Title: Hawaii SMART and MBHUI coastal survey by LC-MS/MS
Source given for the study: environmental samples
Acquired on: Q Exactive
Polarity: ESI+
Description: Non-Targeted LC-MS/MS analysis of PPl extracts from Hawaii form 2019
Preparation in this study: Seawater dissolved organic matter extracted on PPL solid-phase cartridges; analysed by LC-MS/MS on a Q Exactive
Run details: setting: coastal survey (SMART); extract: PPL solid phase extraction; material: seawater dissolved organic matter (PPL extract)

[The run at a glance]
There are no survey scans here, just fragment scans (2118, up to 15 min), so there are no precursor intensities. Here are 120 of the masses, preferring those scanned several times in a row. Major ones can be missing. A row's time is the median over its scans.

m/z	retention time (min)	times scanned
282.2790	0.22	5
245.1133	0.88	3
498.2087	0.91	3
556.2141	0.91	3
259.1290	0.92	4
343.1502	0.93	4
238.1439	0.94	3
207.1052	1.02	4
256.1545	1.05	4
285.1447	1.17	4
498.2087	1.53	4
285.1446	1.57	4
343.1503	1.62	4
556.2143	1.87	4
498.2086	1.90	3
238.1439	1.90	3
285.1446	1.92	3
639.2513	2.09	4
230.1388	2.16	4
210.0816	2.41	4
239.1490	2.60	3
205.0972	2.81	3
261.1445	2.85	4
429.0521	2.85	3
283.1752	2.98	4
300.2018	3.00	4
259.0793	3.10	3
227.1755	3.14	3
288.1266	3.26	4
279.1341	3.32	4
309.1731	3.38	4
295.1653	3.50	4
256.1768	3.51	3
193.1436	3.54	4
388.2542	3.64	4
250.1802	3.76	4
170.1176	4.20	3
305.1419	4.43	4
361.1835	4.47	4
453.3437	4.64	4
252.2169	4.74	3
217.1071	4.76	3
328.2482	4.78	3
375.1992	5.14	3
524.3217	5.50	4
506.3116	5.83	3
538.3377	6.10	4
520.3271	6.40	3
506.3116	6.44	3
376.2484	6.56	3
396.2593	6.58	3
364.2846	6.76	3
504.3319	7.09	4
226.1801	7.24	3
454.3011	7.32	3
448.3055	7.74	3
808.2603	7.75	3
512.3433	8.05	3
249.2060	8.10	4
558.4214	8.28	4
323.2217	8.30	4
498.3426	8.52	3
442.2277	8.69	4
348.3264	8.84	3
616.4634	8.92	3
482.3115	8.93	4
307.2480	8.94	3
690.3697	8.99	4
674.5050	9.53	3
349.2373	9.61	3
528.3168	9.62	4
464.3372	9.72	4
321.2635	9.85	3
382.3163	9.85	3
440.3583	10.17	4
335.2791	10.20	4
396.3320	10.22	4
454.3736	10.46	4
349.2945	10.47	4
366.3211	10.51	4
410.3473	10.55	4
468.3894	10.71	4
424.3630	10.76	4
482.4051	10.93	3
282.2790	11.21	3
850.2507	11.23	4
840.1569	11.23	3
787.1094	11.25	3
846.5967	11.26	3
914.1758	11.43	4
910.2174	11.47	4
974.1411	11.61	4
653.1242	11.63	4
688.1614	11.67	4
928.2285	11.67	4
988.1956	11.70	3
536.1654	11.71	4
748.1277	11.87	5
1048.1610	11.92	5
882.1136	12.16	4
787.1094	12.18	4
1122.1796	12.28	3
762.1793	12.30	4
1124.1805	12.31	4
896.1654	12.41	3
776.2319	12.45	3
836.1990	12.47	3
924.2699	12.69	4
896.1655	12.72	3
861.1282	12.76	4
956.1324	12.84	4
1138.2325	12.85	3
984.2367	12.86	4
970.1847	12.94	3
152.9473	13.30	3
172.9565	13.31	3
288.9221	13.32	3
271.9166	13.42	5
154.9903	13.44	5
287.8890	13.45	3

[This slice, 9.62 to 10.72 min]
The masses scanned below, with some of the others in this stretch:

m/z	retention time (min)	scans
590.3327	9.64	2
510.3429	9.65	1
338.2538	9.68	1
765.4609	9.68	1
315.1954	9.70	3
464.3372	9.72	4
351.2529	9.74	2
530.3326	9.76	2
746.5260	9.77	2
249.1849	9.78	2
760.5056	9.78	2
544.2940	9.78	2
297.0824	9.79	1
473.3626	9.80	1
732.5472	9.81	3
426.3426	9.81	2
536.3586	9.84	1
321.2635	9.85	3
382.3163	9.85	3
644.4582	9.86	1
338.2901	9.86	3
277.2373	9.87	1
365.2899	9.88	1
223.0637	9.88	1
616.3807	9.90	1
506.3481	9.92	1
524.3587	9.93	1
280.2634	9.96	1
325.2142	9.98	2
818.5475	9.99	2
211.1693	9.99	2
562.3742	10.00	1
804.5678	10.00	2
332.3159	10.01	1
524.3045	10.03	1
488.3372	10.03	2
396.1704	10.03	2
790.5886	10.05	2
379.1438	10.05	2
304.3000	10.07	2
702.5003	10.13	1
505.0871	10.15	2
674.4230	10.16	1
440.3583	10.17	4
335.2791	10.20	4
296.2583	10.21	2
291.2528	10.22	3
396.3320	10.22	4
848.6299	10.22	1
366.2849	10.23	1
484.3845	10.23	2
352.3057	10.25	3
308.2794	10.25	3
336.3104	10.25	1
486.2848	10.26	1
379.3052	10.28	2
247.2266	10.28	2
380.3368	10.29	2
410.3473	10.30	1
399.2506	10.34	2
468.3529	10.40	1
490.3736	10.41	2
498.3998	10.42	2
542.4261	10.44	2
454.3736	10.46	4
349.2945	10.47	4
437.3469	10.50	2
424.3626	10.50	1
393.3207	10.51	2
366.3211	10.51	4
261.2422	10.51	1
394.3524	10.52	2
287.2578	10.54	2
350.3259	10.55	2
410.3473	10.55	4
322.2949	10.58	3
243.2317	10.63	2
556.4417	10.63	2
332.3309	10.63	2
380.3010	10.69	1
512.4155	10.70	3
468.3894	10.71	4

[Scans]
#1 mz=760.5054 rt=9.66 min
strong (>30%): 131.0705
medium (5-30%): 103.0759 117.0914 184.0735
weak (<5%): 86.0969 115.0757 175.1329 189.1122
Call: C36H74NO15+; most likely C36H70O15 as [M+NH4]+. No structure assigned. A better scan would help confirm this. Estimated probability 0.76.
Peak formulas, by exact mass:
103.0759 = C5H11O2+
117.0914 = C6H13O2+
131.0705 = C6H11O3+
189.1122 = C9H17O4+

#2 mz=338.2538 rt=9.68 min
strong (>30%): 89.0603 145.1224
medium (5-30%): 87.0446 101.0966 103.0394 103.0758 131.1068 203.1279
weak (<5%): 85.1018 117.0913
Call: C16H36NO6+; most likely C16H32O6 as [M+NH4]+. No structure assigned. Estimated probability 1.00.
Peak formulas, by exact mass:
85.1018 = C6H13+
87.0446 = C4H7O2+
89.0603 = C4H9O2+
101.0966 = C6H13O+
103.0394 = C4H7O3+
103.0758 = C5H11O2+
117.0913 = C6H13O2+
131.1068 = C7H15O2+
145.1224 = C8H17O2+
Possible structures for C16H32O6 [M+NH4]+ (probability):
2-(2-butoxyethoxy)ethyl 2-(2-butoxyethoxy)acetate, CCCCOCCOCCOC(=O)COCCOCCCC 46%
other 54%

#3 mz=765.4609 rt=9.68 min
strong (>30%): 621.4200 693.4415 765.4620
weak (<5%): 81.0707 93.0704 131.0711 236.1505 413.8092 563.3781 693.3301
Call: C36H70NaO15+; most likely C36H70O15 as [M+Na]+. No structure assigned. This ion alone may not settle the call. Estimated probability 0.74.
Peak formulas, by exact mass:
81.0707 = C6H9+
93.0704 = C7H9+
131.0711 = C6H11O3+
563.3781 = C27H56NaO10+
621.4200 = C30H62NaO11+
765.4620 = precursor

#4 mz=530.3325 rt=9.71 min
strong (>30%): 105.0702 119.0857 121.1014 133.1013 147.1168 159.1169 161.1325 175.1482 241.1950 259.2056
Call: C27H48NO9+; most likely C27H44O9 as [M+NH4]+. No structure assigned. Estimated probability 0.97.
Peak formulas, by exact mass:
105.0702 = C8H9+
119.0857 = C9H11+
121.1014 = C9H13+
133.1013 = C10H13+
147.1168 = C11H15+
159.1169 = C12H15+
161.1325 = C12H17+
175.1482 = C13H19+
241.1950 = C18H25+
259.2056 = C18H27O+

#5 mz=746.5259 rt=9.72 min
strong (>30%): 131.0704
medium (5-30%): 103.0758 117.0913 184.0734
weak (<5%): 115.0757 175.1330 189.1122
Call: C36H76NO14+; most likely C36H72O14 as [M+NH4]+. No structure assigned. Estimated probability 0.74.
Peak formulas, by exact mass:
103.0758 = C5H11O2+
117.0913 = C6H13O2+
131.0704 = C6H11O3+
175.1330 = C9H19O3+
Possible structures for C36H72O14 [M+NH4]+ (probability):
CC(O)COC(C)COC(C)COC(C)COC(C)COC(C)COC(C)COC(C)COC(C)COC(C)COC(C)COC(C)C(=O)O (in silico) 10%
CC(O)COC(C)COC(C)COC(C)COC(C)COC(C)COC(C)COC(C)COC(C)COC(C)COC(C)COCCC(=O)O 5%
other 85%

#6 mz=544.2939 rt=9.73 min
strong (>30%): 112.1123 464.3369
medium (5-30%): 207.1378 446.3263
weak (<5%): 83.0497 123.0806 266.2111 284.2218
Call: Best ion formula, uncertain: C27H46NO8S+. Estimated probability 0.50.
Peak formulas, by exact mass:
112.1123 = C7H14N+
207.1378 = C13H19O2+
446.3263 = C27H44NO4+ (loss of H2O4S)
464.3369 = C27H46NO5+ (loss of SO3)

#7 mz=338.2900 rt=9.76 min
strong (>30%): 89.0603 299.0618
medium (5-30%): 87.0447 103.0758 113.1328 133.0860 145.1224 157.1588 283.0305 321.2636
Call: C17H40NO5+; most likely C17H36O5 as [M+NH4]+. No structure assigned. Estimated probability 0.90. Likely class: Organooxygen compounds.
Peak formulas, by exact mass:
87.0447 = C4H7O2+
103.0758 = C5H11O2+
113.1328 = C8H17+
145.1224 = C8H17O2+
157.1588 = C10H21O+
321.2636 = C17H37O5+ (loss of NH3)

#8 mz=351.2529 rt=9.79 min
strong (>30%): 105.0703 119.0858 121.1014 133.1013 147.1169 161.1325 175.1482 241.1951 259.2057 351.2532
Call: The ion is C21H35O4+. Estimated probability 1.00.
Peak formulas, by exact mass:
105.0703 = C8H9+
119.0858 = C9H11+
121.1014 = C9H13+
133.1013 = C10H13+
147.1169 = C11H15+
161.1325 = C12H17+
175.1482 = C13H19+
241.1951 = C18H25+
259.2057 = C18H27O+ (loss of C3H8O3)
351.2532 = precursor

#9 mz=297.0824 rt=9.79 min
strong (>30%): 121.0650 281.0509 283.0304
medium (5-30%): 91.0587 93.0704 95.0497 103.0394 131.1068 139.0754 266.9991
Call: Likely metal adduct ion. Estimated probability 0.60.

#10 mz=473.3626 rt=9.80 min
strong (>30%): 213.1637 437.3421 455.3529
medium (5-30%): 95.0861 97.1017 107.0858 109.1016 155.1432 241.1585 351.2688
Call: The ion is C30H49O4+. Estimated probability 1.00.
Peak formulas, by exact mass:
95.0861 = C7H11+
97.1017 = C7H13+
107.0858 = C8H11+
109.1016 = C8H13+
155.1432 = C10H19O+
213.1637 = C16H21+
241.1585 = C17H21O+
437.3421 = C30H45O2+ (loss of 2 H2O)
455.3529 = C30H47O3+ (loss of H2O)

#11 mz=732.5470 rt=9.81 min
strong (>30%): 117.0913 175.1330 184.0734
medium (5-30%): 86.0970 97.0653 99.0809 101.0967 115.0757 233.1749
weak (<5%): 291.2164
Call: By mass alone: 117.0913 C6H13O2+, 115.0757 C6H11O2+, 101.0967 C6H13O+, 99.0809 C6H11O+, 97.0653 C6H9O+, 86.0970 C5H12N+. Candidate ion formulas, none certain: C40H80NO6P2+ 0.18. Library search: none.

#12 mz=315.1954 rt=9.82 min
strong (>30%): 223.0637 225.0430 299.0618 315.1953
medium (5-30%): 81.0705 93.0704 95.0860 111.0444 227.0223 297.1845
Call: The ion is C20H27O3+. Some main peaks are unassigned, so the spectrum may be mixed.

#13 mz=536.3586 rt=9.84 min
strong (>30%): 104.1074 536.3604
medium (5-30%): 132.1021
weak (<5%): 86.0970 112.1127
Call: Best ion formula, uncertain: C30H50NO7+. A better scan would help confirm this. Estimated probability 0.82.
Peak formulas, by exact mass:
104.1074 = C5H14NO+
132.1021 = C6H14NO2+
536.3604 = precursor

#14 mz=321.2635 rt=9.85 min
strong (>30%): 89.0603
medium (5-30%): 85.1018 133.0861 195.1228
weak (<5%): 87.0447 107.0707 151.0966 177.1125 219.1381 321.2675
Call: Elutes with scan 7, and the two masses fit one molecule, C17H36O5, as [M+NH4]+ there and [M+H]+ here. [M+H]+ of C17H36O5; a weak lead is 2-[2-[2-(2-nonoxyethoxy)ethoxy]ethoxy]ethanol, CCCCCCCCCOCCOCCOCCOCCO or something close to it. Estimated probability 0.50. Likely class: Organooxygen compounds.
Peak formulas, by exact mass:
85.1018 = C6H13+
107.0707 = C4H11O3+
151.0966 = C6H15O4+
195.1228 = C8H19O5+
321.2675 = precursor
Possible structures for C17H36O5 [M+H]+ (probability):
2-[2-[2-(2-nonoxyethoxy)ethoxy]ethoxy]ethanol, CCCCCCCCCOCCOCCOCCOCCO 20%
other 80%

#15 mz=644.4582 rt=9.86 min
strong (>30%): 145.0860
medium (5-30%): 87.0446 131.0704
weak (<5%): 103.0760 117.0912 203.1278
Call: C31H66NO12+; most likely C31H62O12 as [M+NH4]+. No structure assigned. Estimated probability 0.87.
Peak formulas, by exact mass:
87.0446 = C4H7O2+
117.0912 = C6H13O2+
131.0704 = C6H11O3+
145.0860 = C7H13O3+

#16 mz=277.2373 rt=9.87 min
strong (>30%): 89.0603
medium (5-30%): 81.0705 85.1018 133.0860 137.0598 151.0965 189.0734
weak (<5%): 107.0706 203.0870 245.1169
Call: C15H33O4+; most likely C15H32O4 as [M+H]+. No structure assigned. Estimated probability 0.97.
Peak formulas, by exact mass:
81.0705 = C6H9+
85.1018 = C6H13+
151.0965 = C6H15O4+
Possible structures for C15H32O4 [M+H]+ (probability):
2-[2-(2-nonoxyethoxy)ethoxy]ethanol, CCCCCCCCCOCCOCCOCCO 44%
other 56%

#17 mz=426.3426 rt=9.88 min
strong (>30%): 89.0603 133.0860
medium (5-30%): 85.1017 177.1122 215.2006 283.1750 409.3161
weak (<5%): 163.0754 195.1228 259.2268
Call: Tentatively CCCCCCCCCOCCOCCOCCOCCOCCOCCO (C21H44O7, [M+NH4]+). Estimated probability 0.66. Likely class: Organooxygen compounds.
Peak formulas, by exact mass:
85.1017 = C6H13+
89.0603 = C4H9O2+
133.0860 = C6H13O3+
163.0754 = C10H11O2+
177.1122 = C8H17O4+
215.2006 = C13H27O2+
283.1750 = C12H27O7+
409.3161 = C21H45O7+ (loss of NH3)
Possible structures for C21H44O7 [M+NH4]+ (probability):
CCCCCCCCCOCCOCCOCCOCCOCCOCCO 66%
other 34%

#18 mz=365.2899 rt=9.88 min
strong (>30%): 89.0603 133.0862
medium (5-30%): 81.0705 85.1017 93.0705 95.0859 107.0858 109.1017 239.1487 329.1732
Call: C19H41O6+; most likely C19H40O6 as [M+H]+. No structure assigned. Estimated probability 0.92. Likely class: Organooxygen compounds.
Peak formulas, by exact mass:
81.0705 = C6H9+
85.1017 = C6H13+
89.0603 = C4H9O2+
93.0705 = C7H9+
95.0859 = C7H11+
107.0858 = C8H11+
109.1017 = C8H13+
133.0862 = C6H13O3+
239.1487 = C10H23O6+
Possible structures for C19H40O6 [M+H]+ (probability):
3,6,9,12,15-Pentaoxatetracosan-1-ol, CCCCCCCCCOCCOCCOCCOCCOCCO 44%
CCCCCC(C)CCOCCOCCOCCOCCOCCO 6%
CCCCCCC(C)COCCOCCOCCOCCOCCO 4%
CC(C)CCCCCCOCCOCCOCCOCCOCCO 4%
CCC(C)CCCCCOCCOCCOCCOCCOCCO 3%
other 39%

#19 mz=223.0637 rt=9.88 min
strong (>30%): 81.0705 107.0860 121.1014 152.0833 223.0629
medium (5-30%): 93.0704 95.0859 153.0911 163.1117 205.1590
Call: By mass alone: 107.0860 C8H11+, 95.0859 C7H11+, 93.0704 C7H9+, 81.0705 C6H9+. No confident formula. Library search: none.

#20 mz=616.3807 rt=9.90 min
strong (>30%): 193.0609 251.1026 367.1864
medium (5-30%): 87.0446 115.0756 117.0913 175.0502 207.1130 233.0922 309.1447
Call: By mass alone: 117.0913 C6H13O2+, 115.0756 C6H11O2+, 87.0446 C4H7O2+. No confident formula. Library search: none.

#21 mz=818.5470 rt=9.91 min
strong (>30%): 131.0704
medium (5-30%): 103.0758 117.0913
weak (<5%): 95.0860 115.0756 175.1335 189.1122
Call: Best ion formula, uncertain: C39H80NO16+. Estimated probability 0.65.
Peak formulas, by exact mass:
103.0758 = C5H11O2+
115.0756 = C6H11O2+
117.0913 = C6H13O2+
131.0704 = C6H11O3+
175.1335 = C9H19O3+
189.1122 = C9H17O4+

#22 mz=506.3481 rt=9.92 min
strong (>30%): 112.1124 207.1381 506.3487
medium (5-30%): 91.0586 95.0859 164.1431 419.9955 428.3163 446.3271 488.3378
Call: The ion is C29H48NO6+. Estimated probability 0.94.
Peak formulas, by exact mass:
95.0859 = C7H11+
112.1124 = C7H14N+
164.1431 = C11H18N+
207.1381 = C13H19O2+
428.3163 = C27H42NO3+ (loss of C2H6O3)
446.3271 = C27H44NO4+ (loss of C2H4O2)
488.3378 = C29H46NO5+ (loss of H2O)
506.3487 = precursor

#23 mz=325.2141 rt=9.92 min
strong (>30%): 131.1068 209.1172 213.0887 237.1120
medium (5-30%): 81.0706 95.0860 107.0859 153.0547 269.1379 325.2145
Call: Best ion formula, uncertain: C15H34O5P+. A better scan would help confirm this. Some main peaks are unassigned, so the spectrum may be mixed.

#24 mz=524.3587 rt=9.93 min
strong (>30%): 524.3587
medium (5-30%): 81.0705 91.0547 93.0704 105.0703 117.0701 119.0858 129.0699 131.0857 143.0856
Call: Best ion formula, uncertain: C29H50NO7+. This ion alone may not settle the call. Estimated probability 0.89.
Peak formulas, by exact mass:
81.0705 = C6H9+
91.0547 = C7H7+
93.0704 = C7H9+
105.0703 = C8H9+
117.0701 = C9H9+
119.0858 = C9H11+
129.0699 = C10H9+
131.0857 = C10H11+
143.0856 = C11H11+
524.3587 = precursor

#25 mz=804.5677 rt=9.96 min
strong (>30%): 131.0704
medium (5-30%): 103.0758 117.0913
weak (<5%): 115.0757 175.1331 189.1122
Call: C39H82NO15+; most likely C39H78O15 as [M+NH4]+. No structure assigned. Estimated probability 0.77.
Peak formulas, by exact mass:
103.0758 = C5H11O2+
117.0913 = C6H13O2+
131.0704 = C6H11O3+
175.1331 = C9H19O3+
189.1122 = C9H17O4+
Possible structures for C39H78O15 [M+NH4]+ (probability):
CC(O)COC(C)COC(C)COC(C)COC(C)COC(C)COC(C)COC(C)COC(C)COC(C)COC(C)COC(C)COC(C)C(=O)O (in silico) 7%
CC(O)COC(C)COC(C)COC(C)COC(C)COC(C)COC(C)COC(C)COC(C)COC(C)COC(C)COC(C)COCCC(=O)O 6%
other 87%

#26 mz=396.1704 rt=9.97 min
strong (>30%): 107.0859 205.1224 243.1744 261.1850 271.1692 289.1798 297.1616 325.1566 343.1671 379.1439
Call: C18H32Cl2NO4+; most likely C18H28Cl2O4 as [M+NH4]+. No structure assigned. Estimated probability 0.87.
Peak formulas, by exact mass:
107.0859 = C8H11+
205.1224 = C13H17O2+
243.1744 = C17H23O+
261.1850 = C17H25O2+
297.1616 = C17H26ClO2+
379.1439 = C18H29Cl2O4+ (loss of NH3)

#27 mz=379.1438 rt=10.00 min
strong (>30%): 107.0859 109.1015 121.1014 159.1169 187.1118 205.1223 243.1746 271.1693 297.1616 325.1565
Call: Appears at about the same time as scan 26, and the two masses fit one molecule, C18H28Cl2O4, as [M+NH4]+ there and [M+H]+ here. So this ion is probably C18H29Cl2O4+.
Peak formulas, by exact mass:
107.0859 = C8H11+
109.1015 = C8H13+
121.1014 = C9H13+
159.1169 = C12H15+
187.1118 = C13H15O+
205.1223 = C13H17O2+
243.1746 = C17H23O+
297.1616 = C17H26ClO2+ (loss of CH3ClO2)
325.1565 = C18H26ClO3+

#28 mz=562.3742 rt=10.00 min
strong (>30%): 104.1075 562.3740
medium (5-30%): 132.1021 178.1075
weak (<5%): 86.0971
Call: Best ion formula, uncertain: C32H52NO7+. Estimated probability 0.85. Likely class: Glycerolipids.
Peak formulas, by exact mass:
86.0971 = C5H12N+
104.1075 = C5H14NO+
132.1021 = C6H14NO2+
178.1075 = C7H16NO4+
562.3740 = precursor

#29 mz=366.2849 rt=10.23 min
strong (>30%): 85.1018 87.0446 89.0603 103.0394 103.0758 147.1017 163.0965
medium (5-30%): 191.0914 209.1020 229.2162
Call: C18H40NO6+; most likely C18H36O6 as [M+NH4]+. No structure assigned. Estimated probability 0.96. Likely class: Carboxylic acids and derivatives.
Peak formulas, by exact mass:
85.1018 = C6H13+
87.0446 = C4H7O2+
89.0603 = C4H9O2+
103.0394 = C4H7O3+
103.0758 = C5H11O2+
147.1017 = C7H15O3+
163.0965 = C7H15O4+
191.0914 = C8H15O5+
209.1020 = C8H17O6+
229.2162 = C14H29O2+
Possible structures for C18H36O6 [M+NH4]+ (probability):
2-[2-[2-(2-decoxyethoxy)ethoxy]ethoxy]acetic acid, CCCCCCCCCCOCCOCCOCCOCC(=O)O 44%
other 56%

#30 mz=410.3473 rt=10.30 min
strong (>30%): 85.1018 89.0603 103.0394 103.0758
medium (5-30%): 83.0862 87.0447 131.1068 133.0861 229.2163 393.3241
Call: C21H48NO6+; most likely C21H44O6 as [M+NH4]+. No structure assigned. Estimated probability 0.91. Likely class: Organooxygen compounds.
Peak formulas, by exact mass:
83.0862 = C6H11+
85.1018 = C6H13+
87.0447 = C4H7O2+
103.0394 = C4H7O3+
103.0758 = C5H11O2+
131.1068 = C7H15O2+
Possible structures for C21H44O6 [M+NH4]+ (probability):
CCCCCCCCCCOCCOCCOCCOCCOCCOC 28%
2-[2-[2-[2-(2-undecoxyethoxy)ethoxy]ethoxy]ethoxy]ethanol, CCCCCCCCCCCOCCOCCOCCOCCOCCO 5%
other 67%

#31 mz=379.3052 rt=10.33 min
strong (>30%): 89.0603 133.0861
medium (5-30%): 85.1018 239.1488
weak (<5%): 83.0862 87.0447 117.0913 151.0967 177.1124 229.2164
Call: The ion is C20H43O6+. Estimated probability 1.00. Likely class: Organooxygen compounds.
Peak formulas, by exact mass:
83.0862 = C6H11+
85.1018 = C6H13+
89.0603 = C4H9O2+
133.0861 = C6H13O3+
177.1124 = C8H17O4+
239.1488 = C10H23O6+

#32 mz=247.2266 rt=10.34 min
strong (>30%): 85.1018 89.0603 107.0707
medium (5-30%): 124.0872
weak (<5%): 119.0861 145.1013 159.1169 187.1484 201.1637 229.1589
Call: C14H31O3+; most likely C14H30O3 as [M+H]+. No structure assigned. Estimated probability 0.99.
Peak formulas, by exact mass:
85.1018 = C6H13+
107.0707 = C4H11O3+
Possible structures for C14H30O3 [M+H]+ (probability):
2-(2-decoxyethoxy)ethanol, CCCCCCCCCCOCCOCCO 37%
other 63%

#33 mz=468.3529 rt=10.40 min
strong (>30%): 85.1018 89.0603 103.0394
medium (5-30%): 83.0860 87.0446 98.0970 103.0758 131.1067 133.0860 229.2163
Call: C23H50NO8+; most likely C23H46O8 as [M+NH4]+. No structure assigned. Estimated probability 0.99. Likely class: Carboxylic acids and derivatives.
Peak formulas, by exact mass:
83.0860 = C6H11+
85.1018 = C6H13+
87.0446 = C4H7O2+
89.0603 = C4H9O2+
103.0394 = C4H7O3+
103.0758 = C5H11O2+
131.1067 = C7H15O2+
133.0860 = C6H13O3+
229.2163 = C14H29O2+
Possible structures for C23H46O8 [M+NH4]+ (probability):
CCCCCCCCCCOCCOCCOCCOCCOCCOCC(=O)OC 18%
CCCCCCCCCCCOCCOCCOCCOCCOCCOCC(=O)O 15%
CCCCCCCCCCOCCOCCOCCOCCOCCOCCC(=O)O 6%
other 61%

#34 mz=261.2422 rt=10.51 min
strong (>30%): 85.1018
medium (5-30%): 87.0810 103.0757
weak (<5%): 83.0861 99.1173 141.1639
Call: C15H33O3+; most likely C15H32O3 as [M+H]+. No structure assigned. Estimated probability 0.89.
Peak formulas, by exact mass:
85.1018 = C6H13+
87.0810 = C5H11O+
103.0757 = C5H11O2+
Possible structures for C15H32O3 [M+H]+ (probability):
CCCCCCCCCCOCCOCC(C)O (in silico) 12%
other 88%

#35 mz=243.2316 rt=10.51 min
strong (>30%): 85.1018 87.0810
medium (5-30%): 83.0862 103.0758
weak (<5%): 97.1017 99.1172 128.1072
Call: C15H31O2+; most likely C15H30O2 as [M+H]+. No structure assigned. Estimated probability 0.77.
Peak formulas, by exact mass:
83.0862 = C6H11+
85.1018 = C6H13+
87.0810 = C5H11O+
103.0758 = C5H11O2+

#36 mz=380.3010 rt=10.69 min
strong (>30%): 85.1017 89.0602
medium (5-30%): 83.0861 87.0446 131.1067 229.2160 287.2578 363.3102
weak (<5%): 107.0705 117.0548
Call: C19H42NO6+; most likely C19H38O6 as [M+NH4]+. No structure assigned. Estimated probability 0.96.
Peak formulas, by exact mass:
83.0861 = C6H11+
85.1017 = C6H13+
87.0446 = C4H7O2+
89.0602 = C4H9O2+
107.0705 = C4H11O3+
117.0548 = C5H9O3+
131.1067 = C7H15O2+
229.2160 = C14H29O2+

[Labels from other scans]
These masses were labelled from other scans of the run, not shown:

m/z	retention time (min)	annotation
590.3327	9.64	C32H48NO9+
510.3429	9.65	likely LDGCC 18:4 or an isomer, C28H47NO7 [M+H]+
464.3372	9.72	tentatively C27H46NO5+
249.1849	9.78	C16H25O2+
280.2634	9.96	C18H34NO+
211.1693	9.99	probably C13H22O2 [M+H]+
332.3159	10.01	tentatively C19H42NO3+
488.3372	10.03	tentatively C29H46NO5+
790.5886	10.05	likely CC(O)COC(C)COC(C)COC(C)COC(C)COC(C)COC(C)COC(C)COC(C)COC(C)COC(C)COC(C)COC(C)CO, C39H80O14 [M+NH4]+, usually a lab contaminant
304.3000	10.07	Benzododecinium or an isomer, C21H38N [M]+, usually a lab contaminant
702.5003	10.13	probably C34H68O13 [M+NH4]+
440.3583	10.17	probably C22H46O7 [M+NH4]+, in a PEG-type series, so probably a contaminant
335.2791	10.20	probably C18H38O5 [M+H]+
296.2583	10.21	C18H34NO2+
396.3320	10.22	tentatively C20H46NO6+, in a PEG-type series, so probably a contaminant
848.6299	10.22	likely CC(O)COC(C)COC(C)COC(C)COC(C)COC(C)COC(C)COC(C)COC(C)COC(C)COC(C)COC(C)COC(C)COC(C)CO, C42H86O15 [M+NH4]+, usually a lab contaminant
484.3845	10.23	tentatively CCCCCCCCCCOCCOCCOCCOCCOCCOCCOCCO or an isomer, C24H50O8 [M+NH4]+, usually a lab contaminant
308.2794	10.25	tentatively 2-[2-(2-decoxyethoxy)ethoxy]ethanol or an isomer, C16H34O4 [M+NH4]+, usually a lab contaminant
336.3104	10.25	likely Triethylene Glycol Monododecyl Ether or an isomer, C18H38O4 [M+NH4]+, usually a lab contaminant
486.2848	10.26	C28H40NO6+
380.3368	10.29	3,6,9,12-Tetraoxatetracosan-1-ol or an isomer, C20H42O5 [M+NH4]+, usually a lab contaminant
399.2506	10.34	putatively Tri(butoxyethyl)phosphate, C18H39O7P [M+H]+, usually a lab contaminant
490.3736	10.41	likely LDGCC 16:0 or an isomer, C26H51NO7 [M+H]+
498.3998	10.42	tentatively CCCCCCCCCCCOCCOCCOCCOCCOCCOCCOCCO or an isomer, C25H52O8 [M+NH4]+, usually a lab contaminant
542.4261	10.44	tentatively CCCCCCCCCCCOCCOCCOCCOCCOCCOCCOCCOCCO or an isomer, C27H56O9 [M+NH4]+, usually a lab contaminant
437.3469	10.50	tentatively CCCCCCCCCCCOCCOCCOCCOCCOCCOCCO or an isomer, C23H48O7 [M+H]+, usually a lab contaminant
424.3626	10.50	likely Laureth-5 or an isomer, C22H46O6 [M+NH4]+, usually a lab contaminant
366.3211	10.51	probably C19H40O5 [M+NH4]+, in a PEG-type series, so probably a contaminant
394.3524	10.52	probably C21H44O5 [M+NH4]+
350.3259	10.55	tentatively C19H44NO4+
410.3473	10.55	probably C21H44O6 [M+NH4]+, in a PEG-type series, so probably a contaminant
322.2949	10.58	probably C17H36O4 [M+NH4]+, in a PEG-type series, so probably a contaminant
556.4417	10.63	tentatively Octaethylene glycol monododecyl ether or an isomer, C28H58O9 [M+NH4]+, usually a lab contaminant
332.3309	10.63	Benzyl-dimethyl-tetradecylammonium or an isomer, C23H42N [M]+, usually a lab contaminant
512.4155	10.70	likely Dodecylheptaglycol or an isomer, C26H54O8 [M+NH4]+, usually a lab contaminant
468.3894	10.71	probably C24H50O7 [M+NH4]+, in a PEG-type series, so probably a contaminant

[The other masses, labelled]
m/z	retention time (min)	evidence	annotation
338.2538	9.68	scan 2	probably C16H32O6 [M+NH4]+
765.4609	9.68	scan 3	probably C36H70O15 [M+Na]+
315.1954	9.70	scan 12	probably C20H27O3+ (the spectrum may be mixed)
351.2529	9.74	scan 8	C21H35O4+
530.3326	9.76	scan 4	probably C27H44O9 [M+NH4]+
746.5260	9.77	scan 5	probably C36H72O14 [M+NH4]+
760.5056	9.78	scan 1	probably C36H70O15 [M+NH4]+
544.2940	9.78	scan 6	tentatively C27H46NO8S+
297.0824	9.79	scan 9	probably a metal adduct ion
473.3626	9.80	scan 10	C30H49O4+
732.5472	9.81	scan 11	unlabelled
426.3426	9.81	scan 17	tentatively CCCCCCCCCOCCOCCOCCOCCOCCOCCO, C21H44O7 [M+NH4]+, usually a lab contaminant
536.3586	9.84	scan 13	tentatively C30H50NO7+
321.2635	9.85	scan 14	tentatively 2-[2-[2-(2-nonoxyethoxy)ethoxy]ethoxy]ethanol or an isomer, C17H36O5 [M+H]+, usually a lab contaminant
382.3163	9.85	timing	probably [M+NH4]+ of the molecule that gives 365.2899 (C19H40O6)
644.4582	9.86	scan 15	probably C31H62O12 [M+NH4]+
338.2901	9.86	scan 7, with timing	probably [M+NH4]+ of the molecule that gives 321.2635 (C17H36O5), usually a lab contaminant
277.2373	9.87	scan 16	probably C15H32O4 [M+H]+
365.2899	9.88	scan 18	probably C19H40O6 [M+H]+
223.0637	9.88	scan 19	unlabelled
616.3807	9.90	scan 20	unlabelled
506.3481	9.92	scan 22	C29H48NO6+
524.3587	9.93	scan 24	tentatively C29H50NO7+
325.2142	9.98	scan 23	tentatively C15H34O5P+ (the spectrum may be mixed)
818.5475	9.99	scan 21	tentatively C39H80NO16+
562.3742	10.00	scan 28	tentatively C32H52NO7+
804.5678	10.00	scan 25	probably C39H78O15 [M+NH4]+
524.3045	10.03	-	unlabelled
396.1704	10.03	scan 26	probably C18H28Cl2O4 [M+NH4]+
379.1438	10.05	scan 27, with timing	probably [M+H]+ of the molecule that gives 396.1704 (C18H28Cl2O4)
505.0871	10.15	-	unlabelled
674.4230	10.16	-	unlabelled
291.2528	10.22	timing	probably [M+H]+ of the molecule that gives 308.2794 (tentatively 2-[2-(2-decoxyethoxy)ethoxy]ethanol or an isomer), usually a lab contaminant
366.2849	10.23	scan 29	probably C18H36O6 [M+NH4]+
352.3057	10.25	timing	probably [M+NH4]+ of the molecule that gives 335.2791 (C18H38O5)
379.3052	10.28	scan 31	C20H43O6+
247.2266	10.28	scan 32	probably C14H30O3 [M+H]+
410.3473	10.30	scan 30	probably C21H44O6 [M+NH4]+, in a PEG-type series, so probably a contaminant
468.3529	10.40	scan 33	probably C23H46O8 [M+NH4]+
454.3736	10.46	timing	probably [M+NH4]+ of the molecule that gives 437.3469 (tentatively CCCCCCCCCCCOCCOCCOCCOCCOCCOCCO or an isomer), usually a lab contaminant
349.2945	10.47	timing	probably [M+H]+ of the molecule that gives 366.3211 (C19H40O5), in a PEG-type series, so probably a contaminant
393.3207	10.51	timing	probably [M+H]+ of the molecule that gives 410.3473 (C21H44O6), in a PEG-type series, so probably a contaminant
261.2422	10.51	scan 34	probably C15H32O3 [M+H]+
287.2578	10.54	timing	probably [M+H-H2O]+ of the molecule that gives 322.2949 (C17H36O4), in a PEG-type series, so probably a contaminant
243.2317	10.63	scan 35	probably C15H30O2 [M+H]+
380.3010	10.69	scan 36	probably C19H38O6 [M+NH4]+

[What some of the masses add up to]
- At 9.85 min, 2 masses probably come from one molecule, tentatively 2-[2-[2-(2-nonoxyethoxy)ethoxy]ethoxy]ethanol or an isomer (C17H36O5), usually a lab contaminant: 321.2635 [M+H]+ and 338.2901 [M+NH4]+.
- At 9.88 min, 2 masses probably come from one molecule, C19H40O6: 365.2899 [M+H]+ and 382.3163 [M+NH4]+.
- At 10.03 min, 2 masses probably come from one molecule, C18H28Cl2O4: 396.1704 [M+NH4]+ and 379.1438 [M+H]+.
- At 10.20 min, 2 masses probably come from one molecule, C18H38O5: 335.2791 [M+H]+ and 352.3057 [M+NH4]+.
- At 10.25 min, 2 masses probably come from one molecule, tentatively 2-[2-(2-decoxyethoxy)ethoxy]ethanol or an isomer (C16H34O4), usually a lab contaminant: 308.2794 [M+NH4]+ and 291.2528 [M+H]+.
- At 10.50 min, 2 masses probably come from one molecule, tentatively CCCCCCCCCCCOCCOCCOCCOCCOCCOCCO or an isomer (C23H48O7), usually a lab contaminant: 437.3469 [M+H]+ and 454.3736 [M+NH4]+.
- At 10.51 min, 2 masses probably come from one molecule, C19H40O5, in a PEG-type series, so probably a contaminant: 366.3211 [M+NH4]+ and 349.2945 [M+H]+.
- At 10.55 min, 2 masses probably come from one molecule, C21H44O6, in a PEG-type series, so probably a contaminant: 410.3473 [M+NH4]+ and 393.3207 [M+H]+.
- At 10.58 min, 2 masses probably come from one molecule, C17H36O4, in a PEG-type series, so probably a contaminant: 322.2949 [M+NH4]+ and 287.2578 [M+H-H2O]+.